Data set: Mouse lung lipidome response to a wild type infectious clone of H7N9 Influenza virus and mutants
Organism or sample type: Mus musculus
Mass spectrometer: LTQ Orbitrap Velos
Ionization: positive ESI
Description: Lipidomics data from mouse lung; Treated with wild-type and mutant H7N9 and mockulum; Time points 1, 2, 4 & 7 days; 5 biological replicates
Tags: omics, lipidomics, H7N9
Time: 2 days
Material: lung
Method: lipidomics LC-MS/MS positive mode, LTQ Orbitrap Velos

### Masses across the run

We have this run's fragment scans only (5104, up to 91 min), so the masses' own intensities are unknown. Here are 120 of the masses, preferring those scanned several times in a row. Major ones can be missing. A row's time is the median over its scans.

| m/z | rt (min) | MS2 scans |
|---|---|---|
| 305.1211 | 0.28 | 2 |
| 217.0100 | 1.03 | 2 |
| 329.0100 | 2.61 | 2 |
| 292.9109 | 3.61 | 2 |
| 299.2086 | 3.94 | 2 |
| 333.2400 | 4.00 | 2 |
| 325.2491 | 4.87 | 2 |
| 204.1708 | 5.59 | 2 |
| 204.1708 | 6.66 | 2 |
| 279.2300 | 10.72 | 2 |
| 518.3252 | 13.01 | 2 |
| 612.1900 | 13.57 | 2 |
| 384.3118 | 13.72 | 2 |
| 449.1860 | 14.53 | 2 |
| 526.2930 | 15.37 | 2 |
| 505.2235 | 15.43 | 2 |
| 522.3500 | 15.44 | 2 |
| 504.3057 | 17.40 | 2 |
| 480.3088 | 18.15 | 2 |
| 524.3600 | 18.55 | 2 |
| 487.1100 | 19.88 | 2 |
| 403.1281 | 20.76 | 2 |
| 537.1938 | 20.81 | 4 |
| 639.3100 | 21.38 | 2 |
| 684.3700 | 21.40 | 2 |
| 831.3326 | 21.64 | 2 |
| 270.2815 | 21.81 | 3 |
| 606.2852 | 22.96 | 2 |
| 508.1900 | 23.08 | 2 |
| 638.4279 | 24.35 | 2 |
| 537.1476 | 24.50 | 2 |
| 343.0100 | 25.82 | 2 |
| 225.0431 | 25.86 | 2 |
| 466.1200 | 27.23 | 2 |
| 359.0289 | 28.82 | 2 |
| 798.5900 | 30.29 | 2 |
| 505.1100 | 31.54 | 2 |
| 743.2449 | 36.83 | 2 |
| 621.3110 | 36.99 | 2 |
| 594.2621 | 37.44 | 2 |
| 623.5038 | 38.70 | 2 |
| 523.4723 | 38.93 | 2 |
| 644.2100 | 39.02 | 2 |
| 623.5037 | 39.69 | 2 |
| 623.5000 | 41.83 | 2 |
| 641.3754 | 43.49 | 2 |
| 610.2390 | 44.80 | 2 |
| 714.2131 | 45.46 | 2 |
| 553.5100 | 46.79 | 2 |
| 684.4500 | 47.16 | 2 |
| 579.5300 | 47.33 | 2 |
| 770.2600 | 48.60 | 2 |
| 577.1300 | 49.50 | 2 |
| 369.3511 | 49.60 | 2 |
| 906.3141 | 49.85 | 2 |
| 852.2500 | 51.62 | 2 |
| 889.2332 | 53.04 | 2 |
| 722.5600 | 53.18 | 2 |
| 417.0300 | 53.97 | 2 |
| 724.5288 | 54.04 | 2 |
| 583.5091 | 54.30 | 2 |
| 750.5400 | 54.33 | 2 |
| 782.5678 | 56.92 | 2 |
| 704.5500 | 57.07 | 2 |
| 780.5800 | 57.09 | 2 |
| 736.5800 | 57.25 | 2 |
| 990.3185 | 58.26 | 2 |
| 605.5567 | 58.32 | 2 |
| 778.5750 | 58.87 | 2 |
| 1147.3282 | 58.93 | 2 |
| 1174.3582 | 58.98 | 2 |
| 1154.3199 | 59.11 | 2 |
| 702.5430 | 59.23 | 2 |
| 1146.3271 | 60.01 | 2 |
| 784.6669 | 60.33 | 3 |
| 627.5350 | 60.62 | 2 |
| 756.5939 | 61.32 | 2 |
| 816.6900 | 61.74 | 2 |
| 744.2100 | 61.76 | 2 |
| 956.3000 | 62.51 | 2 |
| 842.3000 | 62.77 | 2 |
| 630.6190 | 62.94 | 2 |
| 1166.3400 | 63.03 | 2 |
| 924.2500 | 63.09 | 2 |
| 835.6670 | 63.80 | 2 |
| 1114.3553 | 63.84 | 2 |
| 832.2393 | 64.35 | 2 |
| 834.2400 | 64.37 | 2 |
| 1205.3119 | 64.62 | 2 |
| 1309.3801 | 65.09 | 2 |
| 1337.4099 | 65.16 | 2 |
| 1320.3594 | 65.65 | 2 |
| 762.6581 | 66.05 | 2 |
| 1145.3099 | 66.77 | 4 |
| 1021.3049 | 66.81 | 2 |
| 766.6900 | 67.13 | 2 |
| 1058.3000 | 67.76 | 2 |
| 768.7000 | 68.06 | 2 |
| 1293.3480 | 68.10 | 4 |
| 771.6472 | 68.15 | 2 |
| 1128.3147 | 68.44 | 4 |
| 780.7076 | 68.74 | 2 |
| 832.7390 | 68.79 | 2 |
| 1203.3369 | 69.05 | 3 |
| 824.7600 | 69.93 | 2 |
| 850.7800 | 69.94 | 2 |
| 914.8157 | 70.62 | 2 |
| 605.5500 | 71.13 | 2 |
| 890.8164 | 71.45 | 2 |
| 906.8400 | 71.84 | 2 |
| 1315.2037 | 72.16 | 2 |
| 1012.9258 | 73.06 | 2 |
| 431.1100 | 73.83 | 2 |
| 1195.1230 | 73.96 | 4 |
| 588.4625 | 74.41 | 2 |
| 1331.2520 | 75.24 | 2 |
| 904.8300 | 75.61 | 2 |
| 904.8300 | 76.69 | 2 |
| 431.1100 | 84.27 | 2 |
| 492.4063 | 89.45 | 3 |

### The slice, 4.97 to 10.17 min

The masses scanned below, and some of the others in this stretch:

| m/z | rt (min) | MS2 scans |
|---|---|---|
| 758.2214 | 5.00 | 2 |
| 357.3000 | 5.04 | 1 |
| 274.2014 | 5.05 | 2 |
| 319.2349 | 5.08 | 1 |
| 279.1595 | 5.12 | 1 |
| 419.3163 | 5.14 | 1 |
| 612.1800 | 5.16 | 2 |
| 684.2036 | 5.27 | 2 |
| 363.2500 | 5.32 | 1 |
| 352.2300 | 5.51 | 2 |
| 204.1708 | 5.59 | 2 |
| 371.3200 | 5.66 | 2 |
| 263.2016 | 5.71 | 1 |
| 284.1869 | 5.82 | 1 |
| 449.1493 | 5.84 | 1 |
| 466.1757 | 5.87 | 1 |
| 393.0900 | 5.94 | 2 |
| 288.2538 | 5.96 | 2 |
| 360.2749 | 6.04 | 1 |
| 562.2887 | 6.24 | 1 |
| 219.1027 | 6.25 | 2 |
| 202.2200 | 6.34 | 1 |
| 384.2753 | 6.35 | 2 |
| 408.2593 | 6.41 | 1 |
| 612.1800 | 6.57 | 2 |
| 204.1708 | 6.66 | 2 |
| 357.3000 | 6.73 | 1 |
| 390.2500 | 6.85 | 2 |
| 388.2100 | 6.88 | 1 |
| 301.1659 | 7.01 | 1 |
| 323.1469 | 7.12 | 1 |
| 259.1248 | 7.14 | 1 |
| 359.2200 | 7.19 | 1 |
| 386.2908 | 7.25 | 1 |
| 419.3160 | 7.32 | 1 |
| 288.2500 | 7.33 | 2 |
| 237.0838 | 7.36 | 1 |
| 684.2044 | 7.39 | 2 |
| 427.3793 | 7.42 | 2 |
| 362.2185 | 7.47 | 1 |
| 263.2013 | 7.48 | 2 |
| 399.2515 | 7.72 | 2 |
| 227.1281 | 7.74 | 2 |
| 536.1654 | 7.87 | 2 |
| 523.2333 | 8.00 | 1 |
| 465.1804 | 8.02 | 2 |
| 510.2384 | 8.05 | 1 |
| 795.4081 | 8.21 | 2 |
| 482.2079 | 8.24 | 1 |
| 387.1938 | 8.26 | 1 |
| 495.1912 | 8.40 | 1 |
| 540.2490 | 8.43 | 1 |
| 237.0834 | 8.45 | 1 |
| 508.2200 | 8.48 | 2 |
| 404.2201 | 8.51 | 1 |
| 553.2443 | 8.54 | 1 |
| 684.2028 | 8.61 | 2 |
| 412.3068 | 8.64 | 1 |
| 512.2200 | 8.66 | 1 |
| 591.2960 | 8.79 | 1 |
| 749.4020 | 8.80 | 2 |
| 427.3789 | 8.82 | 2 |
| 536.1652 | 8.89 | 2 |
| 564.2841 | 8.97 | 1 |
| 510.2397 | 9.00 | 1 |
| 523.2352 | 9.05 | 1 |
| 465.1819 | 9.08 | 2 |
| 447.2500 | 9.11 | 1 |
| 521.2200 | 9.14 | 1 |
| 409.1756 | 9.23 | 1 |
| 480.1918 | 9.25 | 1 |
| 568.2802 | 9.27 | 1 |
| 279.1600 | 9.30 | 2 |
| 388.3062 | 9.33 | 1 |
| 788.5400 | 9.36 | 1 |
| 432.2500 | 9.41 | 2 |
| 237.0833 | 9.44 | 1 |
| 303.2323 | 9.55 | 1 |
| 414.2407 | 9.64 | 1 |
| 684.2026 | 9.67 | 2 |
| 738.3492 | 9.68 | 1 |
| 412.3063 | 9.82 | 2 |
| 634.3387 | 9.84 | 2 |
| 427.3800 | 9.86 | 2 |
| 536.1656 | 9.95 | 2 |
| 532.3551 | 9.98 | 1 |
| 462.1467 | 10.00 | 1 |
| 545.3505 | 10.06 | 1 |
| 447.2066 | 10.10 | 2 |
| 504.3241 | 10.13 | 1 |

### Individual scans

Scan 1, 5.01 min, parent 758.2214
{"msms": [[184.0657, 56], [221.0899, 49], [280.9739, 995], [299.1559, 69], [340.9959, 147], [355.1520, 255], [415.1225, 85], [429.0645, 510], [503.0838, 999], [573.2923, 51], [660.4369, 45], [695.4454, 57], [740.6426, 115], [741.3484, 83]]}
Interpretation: Reads as siloxane background ion. A better scan would help confirm this. (p = 0.93)

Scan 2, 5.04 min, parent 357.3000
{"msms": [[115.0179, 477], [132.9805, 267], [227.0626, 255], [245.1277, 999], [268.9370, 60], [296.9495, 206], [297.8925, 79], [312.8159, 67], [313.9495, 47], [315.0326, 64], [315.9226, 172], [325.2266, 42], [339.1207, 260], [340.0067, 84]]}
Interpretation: Tentative composition C21H41O4+. A better scan would help confirm this. Some main peaks are unassigned, so the spectrum may be mixed.

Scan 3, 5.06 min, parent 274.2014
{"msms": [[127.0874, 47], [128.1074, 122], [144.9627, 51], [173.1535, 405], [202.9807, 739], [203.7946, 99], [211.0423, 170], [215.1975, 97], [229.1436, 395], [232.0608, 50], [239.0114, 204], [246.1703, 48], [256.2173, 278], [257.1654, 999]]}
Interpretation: Tentative composition C14H28NO4+. A better scan would help confirm this. Some main peaks are unassigned, so the spectrum may be mixed.

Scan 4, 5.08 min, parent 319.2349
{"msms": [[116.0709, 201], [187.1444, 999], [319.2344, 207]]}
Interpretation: C14H31N4O4+; most likely C14H30N4O4 as [M+H]+. No structure assigned. (p = 0.86).
Peak assignments:
116.0709: C5H10NO2+
187.1444: C9H19N2O2+
319.2344: C14H31N4O4+ (precursor)
Structure candidates for C14H30N4O4 [M+H]+, most likely first:
COC(=O)NCCCNCCCCNCCCNC(=O)OC (in silico), p=20%
other, p=80%

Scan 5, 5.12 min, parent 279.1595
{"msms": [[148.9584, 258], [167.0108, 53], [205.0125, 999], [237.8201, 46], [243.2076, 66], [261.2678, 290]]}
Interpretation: Ion formula C16H23O4+; adduct and structure open. A better scan would help confirm this. Some main peaks are unassigned, so the spectrum may be mixed.

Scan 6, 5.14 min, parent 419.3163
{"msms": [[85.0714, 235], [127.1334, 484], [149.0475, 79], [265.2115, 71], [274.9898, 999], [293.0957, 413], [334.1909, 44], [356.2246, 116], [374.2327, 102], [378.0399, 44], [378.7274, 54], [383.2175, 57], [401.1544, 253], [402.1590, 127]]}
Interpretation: Tentative composition C26H43O4+. A better scan would help confirm this. Some main peaks are unassigned, so the spectrum may be mixed.

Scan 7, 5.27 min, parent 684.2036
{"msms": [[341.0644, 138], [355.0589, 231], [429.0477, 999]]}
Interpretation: Reads as siloxane background ion. A better scan would help confirm this. (p = 0.93)

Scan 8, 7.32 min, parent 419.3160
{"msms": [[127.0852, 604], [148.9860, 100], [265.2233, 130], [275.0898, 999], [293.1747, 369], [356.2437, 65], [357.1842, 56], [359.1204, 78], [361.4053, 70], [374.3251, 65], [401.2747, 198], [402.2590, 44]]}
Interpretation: Tentative composition C26H43O4+. A better scan would help confirm this. Some main peaks are unassigned, so the spectrum may be mixed.

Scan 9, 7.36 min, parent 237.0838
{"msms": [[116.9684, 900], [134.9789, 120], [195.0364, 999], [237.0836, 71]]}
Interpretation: Reads as inorganic or metal-containing ion. (p = 0.93)

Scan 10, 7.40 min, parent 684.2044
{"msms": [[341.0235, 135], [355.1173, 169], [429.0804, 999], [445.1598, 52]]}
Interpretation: Reads as siloxane background ion. A better scan would help confirm this. (p = 0.93)

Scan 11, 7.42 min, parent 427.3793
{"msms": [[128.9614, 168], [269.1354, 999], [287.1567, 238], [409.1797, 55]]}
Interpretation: Ion formula C26H51O4+; adduct and structure open. A better scan would help confirm this. Some main peaks are unassigned, so the spectrum may be mixed.

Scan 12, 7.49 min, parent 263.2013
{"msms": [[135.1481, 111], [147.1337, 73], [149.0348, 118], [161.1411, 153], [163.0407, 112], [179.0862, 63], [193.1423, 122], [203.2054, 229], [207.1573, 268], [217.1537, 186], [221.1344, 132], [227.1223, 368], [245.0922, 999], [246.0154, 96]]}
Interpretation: Ion formula C17H27O2+; adduct and structure open. A better scan would help confirm this. Some main peaks are unassigned, so the spectrum may be mixed.

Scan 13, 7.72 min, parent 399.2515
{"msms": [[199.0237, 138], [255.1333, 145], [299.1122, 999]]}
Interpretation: Ion formula C18H40O7P+; adduct and structure open. A better scan would help confirm this. Some main peaks are unassigned, so the spectrum may be mixed.

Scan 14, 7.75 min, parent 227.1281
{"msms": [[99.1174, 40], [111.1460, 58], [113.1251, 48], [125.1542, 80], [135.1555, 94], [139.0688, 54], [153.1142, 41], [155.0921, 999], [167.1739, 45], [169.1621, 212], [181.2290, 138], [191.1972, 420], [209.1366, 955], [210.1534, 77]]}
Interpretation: Tentative composition C12H19O4+. A better scan would help confirm this. Some main peaks are unassigned, so the spectrum may be mixed.

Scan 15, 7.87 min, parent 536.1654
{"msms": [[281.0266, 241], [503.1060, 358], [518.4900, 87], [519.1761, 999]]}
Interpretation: Reads as siloxane background ion. A better scan would help confirm this. (p = 0.93)

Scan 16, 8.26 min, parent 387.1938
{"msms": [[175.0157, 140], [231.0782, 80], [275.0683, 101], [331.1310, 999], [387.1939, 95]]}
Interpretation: Neutral losses: C4H8 to 331.1310. Candidate ion formulas, none certain: C19H32O6P+, score 0.20.

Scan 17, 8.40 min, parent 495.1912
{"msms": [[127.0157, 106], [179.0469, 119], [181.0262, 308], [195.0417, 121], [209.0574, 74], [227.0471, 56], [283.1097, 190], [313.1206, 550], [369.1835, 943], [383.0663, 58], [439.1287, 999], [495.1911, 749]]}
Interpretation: Neutral losses: C4H8 to 439.1287. Candidate ion formulas, none certain: C21H37O9P2+, score 0.61. The first would be C21H36O9P2 as [M+H]+. Under C21H37O9P2+: fragment formulas: 439.1287 C17H29O9P2+, 383.0663 C13H21O9P2+, 369.1835 C19H30O5P+, 313.1206 C15H22O5P+, 283.1097 C14H20O4P+, 227.0471 C10H12O4P+, 209.0574 C7H14O5P+, 195.0417 C6H12O5P+, 181.0262 C5H10O5P+, 179.0469 C6H12O4P+, 127.0157 C2H8O4P+.

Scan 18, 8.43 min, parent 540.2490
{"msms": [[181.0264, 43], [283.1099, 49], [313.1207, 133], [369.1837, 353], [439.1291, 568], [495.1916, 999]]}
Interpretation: Neutral losses: C2H7N to 495.1916. Candidate ion formulas, none certain: C23H44NO9P2+, score 0.43.

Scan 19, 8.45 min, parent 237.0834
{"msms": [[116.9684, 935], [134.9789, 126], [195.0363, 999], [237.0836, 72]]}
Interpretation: Reads as inorganic or metal-containing ion. (p = 0.93)

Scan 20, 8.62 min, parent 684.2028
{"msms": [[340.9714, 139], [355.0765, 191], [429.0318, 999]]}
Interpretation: Reads as siloxane background ion. A better scan would help confirm this. (p = 0.93)

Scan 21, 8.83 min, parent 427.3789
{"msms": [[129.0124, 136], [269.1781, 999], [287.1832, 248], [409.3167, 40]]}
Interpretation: Ion formula C26H51O4+; adduct and structure open. A better scan would help confirm this. Some main peaks are unassigned, so the spectrum may be mixed.

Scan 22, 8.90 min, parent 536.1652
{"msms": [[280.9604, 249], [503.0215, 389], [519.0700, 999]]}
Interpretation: Reads as siloxane background ion. A better scan would help confirm this. (p = 0.93)

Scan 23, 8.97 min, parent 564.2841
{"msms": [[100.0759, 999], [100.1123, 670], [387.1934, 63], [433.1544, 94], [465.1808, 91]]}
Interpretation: Small ions: 100.1123 C6H14N+, 100.0759 C5H10NO+.

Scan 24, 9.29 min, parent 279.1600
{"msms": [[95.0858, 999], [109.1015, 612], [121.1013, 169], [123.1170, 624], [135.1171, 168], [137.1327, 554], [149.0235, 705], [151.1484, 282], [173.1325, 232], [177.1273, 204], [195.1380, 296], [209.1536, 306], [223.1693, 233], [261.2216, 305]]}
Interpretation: C16H23O4+; most likely C16H22O4 as [M+H]+. No structure assigned. (p = 0.94). Likely class: Benzene and substituted derivatives.
Peak assignments:
95.0858: C7H11+
109.1015: C8H13+
121.1013: C9H13+
123.1170: C9H15+
135.1171: C10H15+
137.1327: C10H17+
149.0235: C8H5O3+
151.1484: C11H19+
173.1325: C13H17+
177.1273: C12H17O+
195.1380: C12H19O2+ (loss of C4H4O2)
209.1536: C13H21O2+ (loss of C3H2O2)
223.1693: C14H23O2+ (loss of C2O2)

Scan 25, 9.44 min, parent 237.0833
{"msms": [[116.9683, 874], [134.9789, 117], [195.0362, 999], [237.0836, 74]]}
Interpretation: Reads as inorganic or metal-containing ion. (p = 0.93)

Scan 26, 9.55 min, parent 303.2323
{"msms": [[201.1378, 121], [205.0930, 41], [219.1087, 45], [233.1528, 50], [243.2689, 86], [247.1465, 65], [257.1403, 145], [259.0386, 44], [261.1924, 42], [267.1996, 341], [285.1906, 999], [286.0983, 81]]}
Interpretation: Ion formula C20H31O2+; adduct and structure open. A better scan would help confirm this. Some main peaks are unassigned, so the spectrum may be mixed.

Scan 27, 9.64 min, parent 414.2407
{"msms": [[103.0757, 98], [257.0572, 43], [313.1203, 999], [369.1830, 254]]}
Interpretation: Neutral losses: C2H7N to 369.1830. Small ions: 103.0757 C5H11O2+.

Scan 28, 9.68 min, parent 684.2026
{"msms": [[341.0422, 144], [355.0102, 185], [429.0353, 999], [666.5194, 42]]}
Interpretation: Reads as siloxane background ion. A better scan would help confirm this. (p = 0.93)

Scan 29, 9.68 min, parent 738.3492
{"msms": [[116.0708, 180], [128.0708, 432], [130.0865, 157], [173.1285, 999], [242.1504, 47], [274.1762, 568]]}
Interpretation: Small ions: 130.0865 C6H12NO2+, 128.0708 C6H10NO2+, 116.0708 C5H10NO2+.

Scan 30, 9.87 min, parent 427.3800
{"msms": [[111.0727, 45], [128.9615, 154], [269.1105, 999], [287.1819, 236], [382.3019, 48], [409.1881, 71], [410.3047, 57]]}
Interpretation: Ion formula C26H51O4+; adduct and structure open. A better scan would help confirm this. Some main peaks are unassigned, so the spectrum may be mixed.

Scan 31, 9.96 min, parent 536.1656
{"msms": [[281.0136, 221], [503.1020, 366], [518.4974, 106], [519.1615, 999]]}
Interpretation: Reads as siloxane background ion. A better scan would help confirm this. (p = 0.93)

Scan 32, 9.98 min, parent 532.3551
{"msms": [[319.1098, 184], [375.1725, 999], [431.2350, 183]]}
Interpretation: Candidate ion formulas, none certain: C31H51NO4P+, score 0.81. The first would be C31H50NO4P as [M+H]+. Under C31H51NO4P+: fragments: 431.2350 C25H36O4P+, 375.1725 C21H28O4P+, 319.1098 C17H20O4P+.

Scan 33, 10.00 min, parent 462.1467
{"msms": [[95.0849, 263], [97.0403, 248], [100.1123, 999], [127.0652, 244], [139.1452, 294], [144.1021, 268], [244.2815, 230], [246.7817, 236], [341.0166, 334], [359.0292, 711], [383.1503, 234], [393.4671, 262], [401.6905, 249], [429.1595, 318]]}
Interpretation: Reads as siloxane background ion. A better scan would help confirm this. (p = 0.93)

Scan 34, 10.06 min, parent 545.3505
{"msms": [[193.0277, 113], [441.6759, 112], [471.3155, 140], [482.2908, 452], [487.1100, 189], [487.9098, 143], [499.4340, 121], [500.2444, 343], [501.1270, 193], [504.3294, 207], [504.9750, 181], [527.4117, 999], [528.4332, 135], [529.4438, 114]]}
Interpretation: Tentative composition C31H50N2O4P+. Another ion of the same compound would help confirm this. Some main peaks are unassigned, so the spectrum may be mixed.

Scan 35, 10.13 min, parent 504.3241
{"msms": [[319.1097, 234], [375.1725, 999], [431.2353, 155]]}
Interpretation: C29H47NO4P+; most likely C29H43O4P as [M+NH4]+. No structure assigned. (p = 0.73).
Peak assignments:
319.1097: C17H20O4P+
375.1725: C21H28O4P+
431.2353: C25H36O4P+ (loss of C4H11N)
Structure candidates for C29H43O4P [M+NH4]+, most likely first:
CC(C)(C)c1cc2c(c(C(C)(C)C)c1)OP(=O)(O)Oc1c(cc(C(C)(C)C)cc1C(C)(C)C)C2, p=37%
other, p=63%

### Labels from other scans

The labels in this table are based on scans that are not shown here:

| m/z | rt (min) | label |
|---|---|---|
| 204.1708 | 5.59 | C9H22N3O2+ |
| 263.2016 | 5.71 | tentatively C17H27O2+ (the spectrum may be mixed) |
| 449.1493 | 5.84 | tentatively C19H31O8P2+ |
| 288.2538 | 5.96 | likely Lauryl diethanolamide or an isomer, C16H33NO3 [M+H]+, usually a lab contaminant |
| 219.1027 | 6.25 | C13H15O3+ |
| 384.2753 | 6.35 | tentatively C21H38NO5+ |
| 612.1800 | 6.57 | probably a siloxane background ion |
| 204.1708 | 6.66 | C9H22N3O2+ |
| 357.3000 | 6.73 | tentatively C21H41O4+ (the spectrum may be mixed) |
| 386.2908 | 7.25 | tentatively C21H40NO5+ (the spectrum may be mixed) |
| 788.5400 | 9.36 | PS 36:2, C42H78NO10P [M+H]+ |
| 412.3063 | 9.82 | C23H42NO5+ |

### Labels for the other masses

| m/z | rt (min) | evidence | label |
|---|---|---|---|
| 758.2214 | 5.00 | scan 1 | probably a siloxane background ion |
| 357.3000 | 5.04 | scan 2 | tentatively C21H41O4+ (the spectrum may be mixed) |
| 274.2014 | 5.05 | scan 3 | tentatively C14H28NO4+ (the spectrum may be mixed) |
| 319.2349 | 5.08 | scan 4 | probably C14H30N4O4 [M+H]+ |
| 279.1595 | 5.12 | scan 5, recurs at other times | probably C16H23O4+ (the spectrum may be mixed) (perhaps background, or a peak's tail) |
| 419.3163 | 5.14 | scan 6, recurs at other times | tentatively C26H43O4+ (the spectrum may be mixed) (perhaps background, or a peak's tail) |
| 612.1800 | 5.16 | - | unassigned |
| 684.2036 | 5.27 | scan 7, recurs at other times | probably a siloxane background ion (perhaps background, or a peak's tail) |
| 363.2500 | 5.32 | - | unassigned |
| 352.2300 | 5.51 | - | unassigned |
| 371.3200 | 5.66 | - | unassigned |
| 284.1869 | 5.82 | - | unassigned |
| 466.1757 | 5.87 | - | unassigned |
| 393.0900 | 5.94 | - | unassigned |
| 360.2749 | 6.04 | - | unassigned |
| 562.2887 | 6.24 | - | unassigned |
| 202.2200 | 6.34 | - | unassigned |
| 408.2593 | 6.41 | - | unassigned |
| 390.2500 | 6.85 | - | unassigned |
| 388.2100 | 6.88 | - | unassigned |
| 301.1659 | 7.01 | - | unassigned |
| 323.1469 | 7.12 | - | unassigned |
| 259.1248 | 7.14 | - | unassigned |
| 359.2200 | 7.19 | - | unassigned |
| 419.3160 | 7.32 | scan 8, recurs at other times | tentatively C26H43O4+ (the spectrum may be mixed) (perhaps background, or a peak's tail) |
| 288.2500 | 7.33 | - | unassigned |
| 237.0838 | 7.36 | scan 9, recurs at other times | probably an inorganic or metal-containing ion (perhaps background, or a peak's tail) |
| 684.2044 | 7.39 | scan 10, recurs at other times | probably a siloxane background ion (perhaps background, or a peak's tail) |
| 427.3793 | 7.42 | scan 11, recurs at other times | probably C26H51O4+ (the spectrum may be mixed) (perhaps background, or a peak's tail) |
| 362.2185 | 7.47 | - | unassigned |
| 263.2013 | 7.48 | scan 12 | probably C17H27O2+ (the spectrum may be mixed) |
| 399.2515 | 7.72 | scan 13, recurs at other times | probably C18H40O7P+ (the spectrum may be mixed) (perhaps background, or a peak's tail) |
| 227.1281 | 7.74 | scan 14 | tentatively C12H19O4+ (the spectrum may be mixed) |
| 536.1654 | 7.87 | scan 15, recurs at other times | probably a siloxane background ion (perhaps background, or a peak's tail) |
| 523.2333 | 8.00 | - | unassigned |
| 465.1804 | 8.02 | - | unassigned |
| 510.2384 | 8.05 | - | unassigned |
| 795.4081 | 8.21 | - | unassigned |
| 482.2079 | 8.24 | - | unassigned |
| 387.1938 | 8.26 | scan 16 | unassigned |
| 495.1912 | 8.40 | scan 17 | unassigned |
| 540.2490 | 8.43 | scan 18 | unassigned |
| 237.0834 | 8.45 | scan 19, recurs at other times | probably an inorganic or metal-containing ion (perhaps background, or a peak's tail) |
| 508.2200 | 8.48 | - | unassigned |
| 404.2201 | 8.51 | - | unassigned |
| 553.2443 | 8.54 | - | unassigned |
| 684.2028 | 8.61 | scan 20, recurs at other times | probably a siloxane background ion (perhaps background, or a peak's tail) |
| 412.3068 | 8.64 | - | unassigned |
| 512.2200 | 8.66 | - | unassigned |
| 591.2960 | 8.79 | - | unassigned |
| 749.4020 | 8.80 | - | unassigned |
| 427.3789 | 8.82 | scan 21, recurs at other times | probably C26H51O4+ (the spectrum may be mixed) (perhaps background, or a peak's tail) |
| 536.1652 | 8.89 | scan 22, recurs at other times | probably a siloxane background ion (perhaps background, or a peak's tail) |
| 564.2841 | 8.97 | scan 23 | unassigned |
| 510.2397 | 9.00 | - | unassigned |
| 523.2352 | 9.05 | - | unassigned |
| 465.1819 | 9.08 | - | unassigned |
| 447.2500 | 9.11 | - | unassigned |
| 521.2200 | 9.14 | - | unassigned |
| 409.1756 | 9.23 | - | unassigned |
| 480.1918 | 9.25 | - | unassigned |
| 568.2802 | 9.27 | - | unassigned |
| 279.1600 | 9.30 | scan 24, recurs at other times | probably C16H22O4 [M+H]+ (perhaps background, or a peak's tail) |
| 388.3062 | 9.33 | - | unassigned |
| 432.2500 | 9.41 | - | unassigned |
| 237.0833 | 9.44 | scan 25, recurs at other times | probably an inorganic or metal-containing ion (perhaps background, or a peak's tail) |
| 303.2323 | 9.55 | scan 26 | probably C20H31O2+ (the spectrum may be mixed) |
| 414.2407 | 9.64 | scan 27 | unassigned |
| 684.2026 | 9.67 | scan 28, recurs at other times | probably a siloxane background ion (perhaps background, or a peak's tail) |
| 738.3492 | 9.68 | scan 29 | unassigned |
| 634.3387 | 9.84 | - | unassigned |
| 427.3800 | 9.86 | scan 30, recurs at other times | probably C26H51O4+ (the spectrum may be mixed) (perhaps background, or a peak's tail) |
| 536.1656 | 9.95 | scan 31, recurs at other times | probably a siloxane background ion (perhaps background, or a peak's tail) |
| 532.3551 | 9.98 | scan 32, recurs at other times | unassigned (perhaps background, or a peak's tail) |
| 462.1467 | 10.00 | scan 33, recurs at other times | probably a siloxane background ion (perhaps background, or a peak's tail) |
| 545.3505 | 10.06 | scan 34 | tentatively C31H50N2O4P+ (the spectrum may be mixed) |
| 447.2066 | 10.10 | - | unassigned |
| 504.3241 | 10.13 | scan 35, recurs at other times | probably C29H43O4P [M+NH4]+ (perhaps background, or a peak's tail) |